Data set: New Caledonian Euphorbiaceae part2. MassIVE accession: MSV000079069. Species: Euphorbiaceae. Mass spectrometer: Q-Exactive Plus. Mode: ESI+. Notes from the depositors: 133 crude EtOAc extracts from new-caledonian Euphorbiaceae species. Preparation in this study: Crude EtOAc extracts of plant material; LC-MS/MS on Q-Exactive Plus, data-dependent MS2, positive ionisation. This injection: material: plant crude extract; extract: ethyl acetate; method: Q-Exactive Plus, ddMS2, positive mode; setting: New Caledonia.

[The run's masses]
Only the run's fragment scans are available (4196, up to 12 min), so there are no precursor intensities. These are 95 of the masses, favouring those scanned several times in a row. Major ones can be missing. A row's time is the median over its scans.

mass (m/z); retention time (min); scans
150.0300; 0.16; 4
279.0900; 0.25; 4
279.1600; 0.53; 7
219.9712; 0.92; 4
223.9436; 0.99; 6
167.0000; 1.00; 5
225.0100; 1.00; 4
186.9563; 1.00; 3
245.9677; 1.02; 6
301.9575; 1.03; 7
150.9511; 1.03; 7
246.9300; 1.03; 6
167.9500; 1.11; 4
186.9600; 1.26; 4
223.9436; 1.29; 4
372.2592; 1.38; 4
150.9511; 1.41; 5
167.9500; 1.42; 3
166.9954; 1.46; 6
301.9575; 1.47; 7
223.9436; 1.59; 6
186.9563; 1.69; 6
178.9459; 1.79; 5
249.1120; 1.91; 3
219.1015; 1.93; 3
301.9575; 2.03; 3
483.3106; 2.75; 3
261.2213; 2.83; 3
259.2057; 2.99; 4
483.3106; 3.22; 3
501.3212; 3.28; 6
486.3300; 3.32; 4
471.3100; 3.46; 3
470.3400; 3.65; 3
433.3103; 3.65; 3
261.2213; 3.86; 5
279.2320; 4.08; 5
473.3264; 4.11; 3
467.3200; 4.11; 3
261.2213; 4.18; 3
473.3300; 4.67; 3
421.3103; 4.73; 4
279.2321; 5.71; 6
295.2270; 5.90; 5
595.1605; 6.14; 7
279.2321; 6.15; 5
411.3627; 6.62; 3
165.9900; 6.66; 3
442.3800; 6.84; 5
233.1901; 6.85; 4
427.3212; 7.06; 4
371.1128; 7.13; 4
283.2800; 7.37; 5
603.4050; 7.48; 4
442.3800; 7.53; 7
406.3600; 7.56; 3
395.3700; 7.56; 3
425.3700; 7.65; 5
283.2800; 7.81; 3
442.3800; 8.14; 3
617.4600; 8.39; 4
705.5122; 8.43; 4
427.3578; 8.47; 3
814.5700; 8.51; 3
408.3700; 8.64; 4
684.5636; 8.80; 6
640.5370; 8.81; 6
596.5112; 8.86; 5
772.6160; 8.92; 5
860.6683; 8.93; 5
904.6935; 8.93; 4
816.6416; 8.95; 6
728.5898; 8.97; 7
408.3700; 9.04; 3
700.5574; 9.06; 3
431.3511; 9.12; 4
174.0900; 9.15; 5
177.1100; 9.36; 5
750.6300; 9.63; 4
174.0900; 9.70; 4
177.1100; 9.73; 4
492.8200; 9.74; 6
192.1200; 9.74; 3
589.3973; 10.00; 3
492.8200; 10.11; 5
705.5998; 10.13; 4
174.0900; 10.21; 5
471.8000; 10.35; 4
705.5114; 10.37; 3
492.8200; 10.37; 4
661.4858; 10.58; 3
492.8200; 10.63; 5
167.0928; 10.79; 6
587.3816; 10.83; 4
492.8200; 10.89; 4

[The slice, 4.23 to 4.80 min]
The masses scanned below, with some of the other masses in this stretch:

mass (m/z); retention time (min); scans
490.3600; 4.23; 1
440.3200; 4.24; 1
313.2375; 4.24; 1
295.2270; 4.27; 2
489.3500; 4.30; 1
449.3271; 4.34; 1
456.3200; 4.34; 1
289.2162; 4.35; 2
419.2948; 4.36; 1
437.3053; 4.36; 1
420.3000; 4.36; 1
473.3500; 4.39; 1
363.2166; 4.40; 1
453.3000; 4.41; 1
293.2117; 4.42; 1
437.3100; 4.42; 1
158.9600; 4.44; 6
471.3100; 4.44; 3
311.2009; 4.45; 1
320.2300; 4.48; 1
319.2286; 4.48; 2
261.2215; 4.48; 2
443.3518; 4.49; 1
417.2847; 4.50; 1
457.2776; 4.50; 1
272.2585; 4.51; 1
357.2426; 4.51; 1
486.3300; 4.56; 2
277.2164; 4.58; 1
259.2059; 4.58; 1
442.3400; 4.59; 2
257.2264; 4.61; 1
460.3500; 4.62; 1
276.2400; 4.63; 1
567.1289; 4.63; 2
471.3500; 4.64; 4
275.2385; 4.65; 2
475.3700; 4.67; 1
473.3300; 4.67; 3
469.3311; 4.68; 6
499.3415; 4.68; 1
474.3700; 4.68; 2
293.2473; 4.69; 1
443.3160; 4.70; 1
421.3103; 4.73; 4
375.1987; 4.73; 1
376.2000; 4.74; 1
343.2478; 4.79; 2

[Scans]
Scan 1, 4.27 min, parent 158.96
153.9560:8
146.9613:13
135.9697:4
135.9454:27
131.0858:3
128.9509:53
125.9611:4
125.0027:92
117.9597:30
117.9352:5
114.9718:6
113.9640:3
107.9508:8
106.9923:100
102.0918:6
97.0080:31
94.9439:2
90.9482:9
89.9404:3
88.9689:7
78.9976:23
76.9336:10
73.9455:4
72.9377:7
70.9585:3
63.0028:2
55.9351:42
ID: Probably not a sample metabolite as such: calcium adduct ion, CaC4H2NO2Na+. Estimated probability 0.69.

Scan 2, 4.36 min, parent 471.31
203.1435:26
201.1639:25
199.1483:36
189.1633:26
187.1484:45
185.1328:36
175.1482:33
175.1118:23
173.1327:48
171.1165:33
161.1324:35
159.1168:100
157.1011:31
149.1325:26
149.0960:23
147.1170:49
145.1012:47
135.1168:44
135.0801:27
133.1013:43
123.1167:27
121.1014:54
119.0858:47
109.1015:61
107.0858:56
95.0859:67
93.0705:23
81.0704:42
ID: By mass alone: 171.1165 C13H15+, 157.1011 C12H13+, 119.0858 C9H11+, 109.1015 C8H13+, 107.0858 C8H11+, 95.0859 C7H11+, 93.0705 C7H9+, 81.0704 C6H9+.

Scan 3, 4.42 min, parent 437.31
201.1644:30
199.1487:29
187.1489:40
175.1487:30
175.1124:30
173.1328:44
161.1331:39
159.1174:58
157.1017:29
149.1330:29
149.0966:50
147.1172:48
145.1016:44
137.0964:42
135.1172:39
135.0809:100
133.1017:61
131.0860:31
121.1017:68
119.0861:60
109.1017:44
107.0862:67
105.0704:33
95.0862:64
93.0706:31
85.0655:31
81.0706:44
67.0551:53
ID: By mass alone: 157.1017 C12H13+, 149.0966 C10H13O+, 137.0964 C9H13O+, 135.0809 C9H11O+, 119.0861 C9H11+, 109.1017 C8H13+, 107.0862 C8H11+, 105.0704 C8H9+, 95.0862 C7H11+, 93.0706 C7H9+, 85.0655 C5H9O+, 81.0706 C6H9+, 67.0551 C5H7+.

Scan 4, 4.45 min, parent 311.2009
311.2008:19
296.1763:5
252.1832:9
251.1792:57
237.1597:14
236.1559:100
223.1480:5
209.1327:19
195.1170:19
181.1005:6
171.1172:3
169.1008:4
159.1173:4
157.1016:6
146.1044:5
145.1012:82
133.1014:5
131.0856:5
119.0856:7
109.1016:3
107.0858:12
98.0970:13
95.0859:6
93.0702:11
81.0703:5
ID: By mass alone: 157.1016 C12H13+, 119.0856 C9H11+, 107.0858 C8H11+, 98.0970 C6H12N+, 95.0859 C7H11+, 93.0702 C7H9+, 81.0703 C6H9+.

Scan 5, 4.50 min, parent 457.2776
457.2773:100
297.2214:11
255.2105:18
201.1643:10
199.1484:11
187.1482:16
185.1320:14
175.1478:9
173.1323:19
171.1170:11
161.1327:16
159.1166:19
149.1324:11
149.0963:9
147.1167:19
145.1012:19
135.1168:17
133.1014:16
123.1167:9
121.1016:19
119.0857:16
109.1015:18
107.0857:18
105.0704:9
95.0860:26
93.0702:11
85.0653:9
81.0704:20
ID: By mass alone: 171.1170 C13H15+, 149.0963 C10H13O+, 119.0857 C9H11+, 109.1015 C8H13+, 107.0857 C8H11+, 105.0704 C8H9+, 95.0860 C7H11+, 93.0702 C7H9+, 85.0653 C5H9O+, 81.0704 C6H9+.

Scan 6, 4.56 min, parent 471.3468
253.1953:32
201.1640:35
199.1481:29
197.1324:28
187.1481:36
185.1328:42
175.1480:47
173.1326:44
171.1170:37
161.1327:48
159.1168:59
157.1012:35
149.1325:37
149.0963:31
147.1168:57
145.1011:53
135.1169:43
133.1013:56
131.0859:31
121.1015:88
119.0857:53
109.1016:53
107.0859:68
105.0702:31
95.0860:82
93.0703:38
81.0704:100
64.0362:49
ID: Tentative: Enoxolone (C30H46O4, [M+H]+), CC1(C(=O)O)CCC2(C)CCC3(C)C(=C2C1)CC(=O)C1C2(C)CCC(O)C(C)(C)C2CCC13C, or a close isomer. The isomer CC1(C(=O)O)CCC2(C)CCC3(C)C(=CC(=O)C4C5(C)CCC(O)C(C)(C)C5CCC43C)C2C1 fits about as well.
Peaks:
81.0704 C6H9+
93.0703 C7H9+
95.0860 C7H11+
105.0702 C8H9+
107.0859 C8H11+
109.1016 C8H13+
119.0857 C9H11+
149.0963 C10H13O+
157.1012 C12H13+
171.1170 C13H15+
197.1324 C15H17+
199.1481 C15H19+
253.1953 C19H25+

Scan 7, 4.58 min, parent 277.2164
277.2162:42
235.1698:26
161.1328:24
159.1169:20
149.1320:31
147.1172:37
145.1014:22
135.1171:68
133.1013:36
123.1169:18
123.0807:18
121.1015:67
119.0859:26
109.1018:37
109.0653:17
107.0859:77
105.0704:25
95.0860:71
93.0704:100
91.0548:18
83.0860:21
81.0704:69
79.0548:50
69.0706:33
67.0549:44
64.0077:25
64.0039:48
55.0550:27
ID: [M+H-H2O]+ of FA 18:3;O, C18H30O3; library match, given at the level the spectrum supports.
Peaks:
55.0550 C4H7+
67.0549 C5H7+
69.0706 C5H9+
79.0548 C6H7+
81.0704 C6H9+
83.0860 C6H11+
91.0548 C7H7+
93.0704 C7H9+
95.0860 C7H11+
105.0704 C8H9+
107.0859 C8H11+
109.1018 C8H13+
119.0859 C9H11+
123.0807 C8H11O+
235.1698 C15H23O2+ (loss of C3H6)
277.2162 precursor

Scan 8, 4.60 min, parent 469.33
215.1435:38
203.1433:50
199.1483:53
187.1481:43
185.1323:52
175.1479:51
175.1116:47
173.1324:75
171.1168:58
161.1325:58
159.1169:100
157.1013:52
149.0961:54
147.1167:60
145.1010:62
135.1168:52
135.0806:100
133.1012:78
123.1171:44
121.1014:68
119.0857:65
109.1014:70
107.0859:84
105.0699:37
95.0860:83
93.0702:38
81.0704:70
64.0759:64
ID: Level 3: C30H44O4 | [M+H]+ | CC1(C(=O)O)CCC2(C)CCC3(C)C(=C2C1)CC(=O)C1C2(C)CCC(=O)C(C)(C)C2CCC13C or isomer.
Peaks:
81.0704 C6H9+
93.0702 C7H9+
95.0860 C7H11+
105.0699 C8H9+
107.0859 C8H11+
109.1014 C8H13+
119.0857 C9H11+
135.0806 C9H11O+
149.0961 C10H13O+
157.1013 C12H13+
171.1168 C13H15+
175.1116 C12H15O+
199.1483 C15H19+
215.1435 C15H19O+

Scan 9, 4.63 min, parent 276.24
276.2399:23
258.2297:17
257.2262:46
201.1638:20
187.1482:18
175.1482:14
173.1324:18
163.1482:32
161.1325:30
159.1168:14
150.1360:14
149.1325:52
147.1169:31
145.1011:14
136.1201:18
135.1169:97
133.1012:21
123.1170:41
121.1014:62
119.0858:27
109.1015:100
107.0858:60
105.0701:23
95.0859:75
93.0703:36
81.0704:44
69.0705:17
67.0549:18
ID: Tentative composition C19H31O+. What was isolated is the M+1 isotope of that ion. Estimated probability 0.58.

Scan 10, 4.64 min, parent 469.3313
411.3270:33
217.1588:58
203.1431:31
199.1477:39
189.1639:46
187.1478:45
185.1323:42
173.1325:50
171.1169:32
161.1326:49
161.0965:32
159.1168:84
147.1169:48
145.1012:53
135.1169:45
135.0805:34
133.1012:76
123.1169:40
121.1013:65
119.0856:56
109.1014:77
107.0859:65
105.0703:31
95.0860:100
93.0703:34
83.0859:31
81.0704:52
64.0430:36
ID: [M+H]+ of C30H44O4; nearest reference CC1(C)C(=O)CCC2(C)C1CCC1(C)C2C(=O)CC2=C3CC(C)(C(=O)O)CCC3(C)CCC21C, or a close isomer.
Peaks:
81.0704 C6H9+
93.0703 C7H9+
95.0860 C7H11+
105.0703 C8H9+
107.0859 C8H11+
109.1014 C8H13+
119.0856 C9H11+
135.0805 C9H11O+
161.0965 C11H13O+
171.1169 C13H15+
189.1639 C14H21+
199.1477 C15H19+
217.1588 C15H21O+

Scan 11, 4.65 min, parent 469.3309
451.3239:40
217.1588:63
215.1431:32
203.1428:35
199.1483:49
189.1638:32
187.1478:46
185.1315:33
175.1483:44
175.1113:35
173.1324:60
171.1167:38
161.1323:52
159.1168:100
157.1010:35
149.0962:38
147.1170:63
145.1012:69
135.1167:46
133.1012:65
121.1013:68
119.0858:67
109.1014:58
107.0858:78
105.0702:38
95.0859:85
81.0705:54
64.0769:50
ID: Level 3: C30H44O4 | [M+H]+ | CC1(C(=O)O)CCC2(C)CCC3(C)C(=C2C1)CC(=O)C1C2(C)CCC(=O)C(C)(C)C2CCC13C or isomer.
Peaks:
81.0705 C6H9+
95.0859 C7H11+
105.0702 C8H9+
107.0858 C8H11+
109.1014 C8H13+
119.0858 C9H11+
149.0962 C10H13O+
157.1010 C12H13+
171.1167 C13H15+
175.1113 C12H15O+
189.1638 C14H21+
199.1483 C15H19+
215.1431 C15H19O+
217.1588 C15H21O+

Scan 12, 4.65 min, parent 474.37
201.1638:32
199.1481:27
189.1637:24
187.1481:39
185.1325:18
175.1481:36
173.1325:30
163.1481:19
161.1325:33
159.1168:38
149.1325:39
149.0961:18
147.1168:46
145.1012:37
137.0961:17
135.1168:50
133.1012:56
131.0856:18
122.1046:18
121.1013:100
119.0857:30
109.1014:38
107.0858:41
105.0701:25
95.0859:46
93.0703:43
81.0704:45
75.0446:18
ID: By mass alone: 119.0857 C9H11+, 109.1014 C8H13+, 107.0858 C8H11+, 105.0701 C8H9+, 95.0859 C7H11+, 93.0703 C7H9+, 81.0704 C6H9+, 75.0446 C3H7O2+.

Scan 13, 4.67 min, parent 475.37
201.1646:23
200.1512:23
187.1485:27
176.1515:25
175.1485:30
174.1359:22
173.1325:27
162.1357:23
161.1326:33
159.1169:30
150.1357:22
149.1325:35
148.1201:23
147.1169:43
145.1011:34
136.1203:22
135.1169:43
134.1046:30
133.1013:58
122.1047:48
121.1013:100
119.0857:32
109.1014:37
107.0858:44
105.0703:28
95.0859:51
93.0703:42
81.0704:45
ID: By mass alone: 119.0857 C9H11+, 109.1014 C8H13+, 107.0858 C8H11+, 105.0703 C8H9+, 95.0859 C7H11+, 93.0703 C7H9+, 81.0704 C6H9+.

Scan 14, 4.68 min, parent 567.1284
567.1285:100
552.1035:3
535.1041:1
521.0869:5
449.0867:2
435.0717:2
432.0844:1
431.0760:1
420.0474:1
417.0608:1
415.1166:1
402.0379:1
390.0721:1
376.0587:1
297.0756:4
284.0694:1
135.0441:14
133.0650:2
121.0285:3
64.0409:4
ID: Level 3: C32H22O10 | [M+H]+ | Isoginkgetin or isomer | COc1ccc(-c2cc(=O)c3c(O)cc(O)c(-c4cc(-c5cc(=O)c6c(O)cc(O)cc6o5)ccc4OC)c3o2)cc1.
Peaks:
121.0285 C7H5O2+
135.0441 C8H7O2+
297.0756 C17H13O5+
415.1166 C25H19O6+
417.0608 C23H13O8+
435.0717 C23H15O9+
521.0869 C30H17O9+ (loss of C2H6O)
535.1041 C31H19O9+ (loss of CH4O)
552.1035 C31H20O10+•
567.1285 precursor

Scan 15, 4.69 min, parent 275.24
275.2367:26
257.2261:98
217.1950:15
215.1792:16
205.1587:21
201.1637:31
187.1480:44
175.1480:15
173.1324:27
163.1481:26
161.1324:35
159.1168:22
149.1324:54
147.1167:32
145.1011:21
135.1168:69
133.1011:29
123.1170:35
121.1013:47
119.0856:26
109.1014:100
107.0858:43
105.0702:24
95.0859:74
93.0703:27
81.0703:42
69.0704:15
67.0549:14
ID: By mass alone: 69.0704 C5H9+, 67.0549 C5H7+.

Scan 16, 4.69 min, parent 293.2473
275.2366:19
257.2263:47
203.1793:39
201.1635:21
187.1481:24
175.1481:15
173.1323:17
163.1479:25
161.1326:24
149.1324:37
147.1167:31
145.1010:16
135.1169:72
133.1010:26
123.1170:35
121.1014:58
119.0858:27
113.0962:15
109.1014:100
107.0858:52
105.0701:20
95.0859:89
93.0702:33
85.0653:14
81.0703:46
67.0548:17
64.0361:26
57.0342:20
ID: C19H32O2, [M+H]+: Androstane-3,17-diol or an isomer (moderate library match). CC12CCC3C(CCC4CC(O)CCC43C)C1CCC2O.
Peaks:
67.0548 C5H7+
81.0703 C6H9+
93.0702 C7H9+
95.0859 C7H11+
105.0701 C8H9+
107.0858 C8H11+
109.1014 C8H13+
119.0858 C9H11+
257.2263 C19H29+ (loss of 2 H2O)
275.2366 C19H31O+ (loss of H2O)

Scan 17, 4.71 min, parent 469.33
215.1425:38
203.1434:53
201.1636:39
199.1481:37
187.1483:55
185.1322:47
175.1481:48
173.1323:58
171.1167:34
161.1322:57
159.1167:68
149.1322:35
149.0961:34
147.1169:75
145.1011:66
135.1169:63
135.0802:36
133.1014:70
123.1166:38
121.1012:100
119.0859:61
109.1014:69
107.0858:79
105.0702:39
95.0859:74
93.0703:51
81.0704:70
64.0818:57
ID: [M+H]+ of C30H44O4; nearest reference CC1(C(=O)O)CCC2(C)CCC3(C)C(=C2C1)CC(=O)C1C2(C)CCC(=O)C(C)(C)C2CCC13C, or a close isomer.
Peaks:
81.0704 C6H9+
93.0703 C7H9+
95.0859 C7H11+
105.0702 C8H9+
107.0858 C8H11+
109.1014 C8H13+
119.0859 C9H11+
135.0802 C9H11O+
149.0961 C10H13O+
171.1167 C13H15+
199.1481 C15H19+
215.1425 C15H19O+

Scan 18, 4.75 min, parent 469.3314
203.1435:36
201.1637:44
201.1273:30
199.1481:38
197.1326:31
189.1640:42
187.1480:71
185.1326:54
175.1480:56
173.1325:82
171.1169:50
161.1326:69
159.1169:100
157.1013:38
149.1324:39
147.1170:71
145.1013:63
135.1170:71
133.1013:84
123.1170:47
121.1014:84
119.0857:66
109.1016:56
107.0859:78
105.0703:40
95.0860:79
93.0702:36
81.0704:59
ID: Level 3: C30H44O4 | [M+H]+ | CC1(C(=O)O)CCC2(C)CCC3(C)C(=C2C1)CC(=O)C1C2(C)CCC(=O)C(C)(C)C2CCC13C or isomer.
Peaks:
81.0704 C6H9+
93.0702 C7H9+
95.0860 C7H11+
105.0703 C8H9+
107.0859 C8H11+
109.1016 C8H13+
119.0857 C9H11+
157.1013 C12H13+
171.1169 C13H15+
189.1640 C14H21+
197.1326 C15H17+
199.1481 C15H19+

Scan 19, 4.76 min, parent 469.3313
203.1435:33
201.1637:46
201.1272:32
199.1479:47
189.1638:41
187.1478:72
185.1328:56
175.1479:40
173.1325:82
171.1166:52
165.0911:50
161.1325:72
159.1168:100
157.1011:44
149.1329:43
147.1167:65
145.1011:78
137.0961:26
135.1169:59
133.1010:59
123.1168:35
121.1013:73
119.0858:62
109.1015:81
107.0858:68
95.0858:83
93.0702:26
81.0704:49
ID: C30H44O4, [M+H]+: CC1(C(=O)O)CCC2(C)CCC3(C)C(=C2C1)CC(=O)C1C2(C)CCC(=O)C(C)(C)C2CCC13C or an isomer (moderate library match).
Peaks:
81.0704 C6H9+
93.0702 C7H9+
95.0858 C7H11+
107.0858 C8H11+
109.1015 C8H13+
119.0858 C9H11+
137.0961 C9H13O+
157.1011 C12H13+
171.1166 C13H15+
189.1638 C14H21+
199.1479 C15H19+

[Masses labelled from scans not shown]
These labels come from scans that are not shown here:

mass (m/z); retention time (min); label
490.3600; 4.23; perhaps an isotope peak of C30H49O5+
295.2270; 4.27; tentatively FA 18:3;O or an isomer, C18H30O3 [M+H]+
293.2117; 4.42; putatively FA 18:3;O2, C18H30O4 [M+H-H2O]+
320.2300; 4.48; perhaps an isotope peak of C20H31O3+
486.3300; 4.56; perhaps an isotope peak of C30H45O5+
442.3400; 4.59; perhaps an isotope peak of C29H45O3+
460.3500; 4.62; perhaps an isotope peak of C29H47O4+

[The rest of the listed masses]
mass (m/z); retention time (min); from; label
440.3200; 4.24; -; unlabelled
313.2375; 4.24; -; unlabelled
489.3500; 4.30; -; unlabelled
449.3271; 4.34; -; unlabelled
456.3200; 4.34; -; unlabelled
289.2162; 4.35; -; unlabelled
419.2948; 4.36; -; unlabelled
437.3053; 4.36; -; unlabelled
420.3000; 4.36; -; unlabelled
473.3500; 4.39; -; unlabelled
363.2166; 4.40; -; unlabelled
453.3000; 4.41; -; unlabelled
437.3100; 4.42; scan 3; unlabelled
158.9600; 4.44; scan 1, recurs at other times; probably a calcium adduct ion (perhaps background, or a peak's tail)
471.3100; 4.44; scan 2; unlabelled
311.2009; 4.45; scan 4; unlabelled
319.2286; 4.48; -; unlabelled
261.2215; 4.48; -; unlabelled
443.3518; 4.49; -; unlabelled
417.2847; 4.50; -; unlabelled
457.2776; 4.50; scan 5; unlabelled
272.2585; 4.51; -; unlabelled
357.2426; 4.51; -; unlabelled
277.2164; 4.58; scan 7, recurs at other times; putatively FA 18:3;O, C18H30O3 [M+H-H2O]+ (perhaps background, or a peak's tail)
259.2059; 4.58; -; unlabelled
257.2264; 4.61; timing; probably [M+H-2H2O]+ of the molecule that gives 293.2473 (tentatively Androstane-3,17-diol or an isomer)
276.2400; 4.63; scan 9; perhaps an isotope peak of C19H31O+
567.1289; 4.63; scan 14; tentatively Isoginkgetin or an isomer, C32H22O10 [M+H]+
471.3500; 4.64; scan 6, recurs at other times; tentatively Enoxolone or an isomer, C30H46O4 [M+H]+ (perhaps background, or a peak's tail)
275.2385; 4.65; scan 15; unlabelled
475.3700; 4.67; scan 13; unlabelled
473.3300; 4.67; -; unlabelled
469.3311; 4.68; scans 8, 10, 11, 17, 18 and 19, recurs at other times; tentatively CC1(C(=O)O)CCC2(C)CCC3(C)C(=C2C1)CC(=O)C1C2(C)CCC(=O)C(C)(C)C2CCC13C or an isomer, C30H44O4 [M+H]+ (perhaps background, or a peak's tail)
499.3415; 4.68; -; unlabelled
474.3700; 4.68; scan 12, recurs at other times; unlabelled (perhaps background, or a peak's tail)
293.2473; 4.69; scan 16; tentatively Androstane-3,17-diol or an isomer, C19H32O2 [M+H]+
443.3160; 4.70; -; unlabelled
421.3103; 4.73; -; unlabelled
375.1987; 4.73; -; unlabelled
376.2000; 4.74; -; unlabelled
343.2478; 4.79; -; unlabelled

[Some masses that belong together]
- At 4.69 min, 2 masses probably come from one molecule, tentatively Androstane-3,17-diol or an isomer (C19H32O2): 293.2473 [M+H]+ and 257.2264 [M+H-2H2O]+.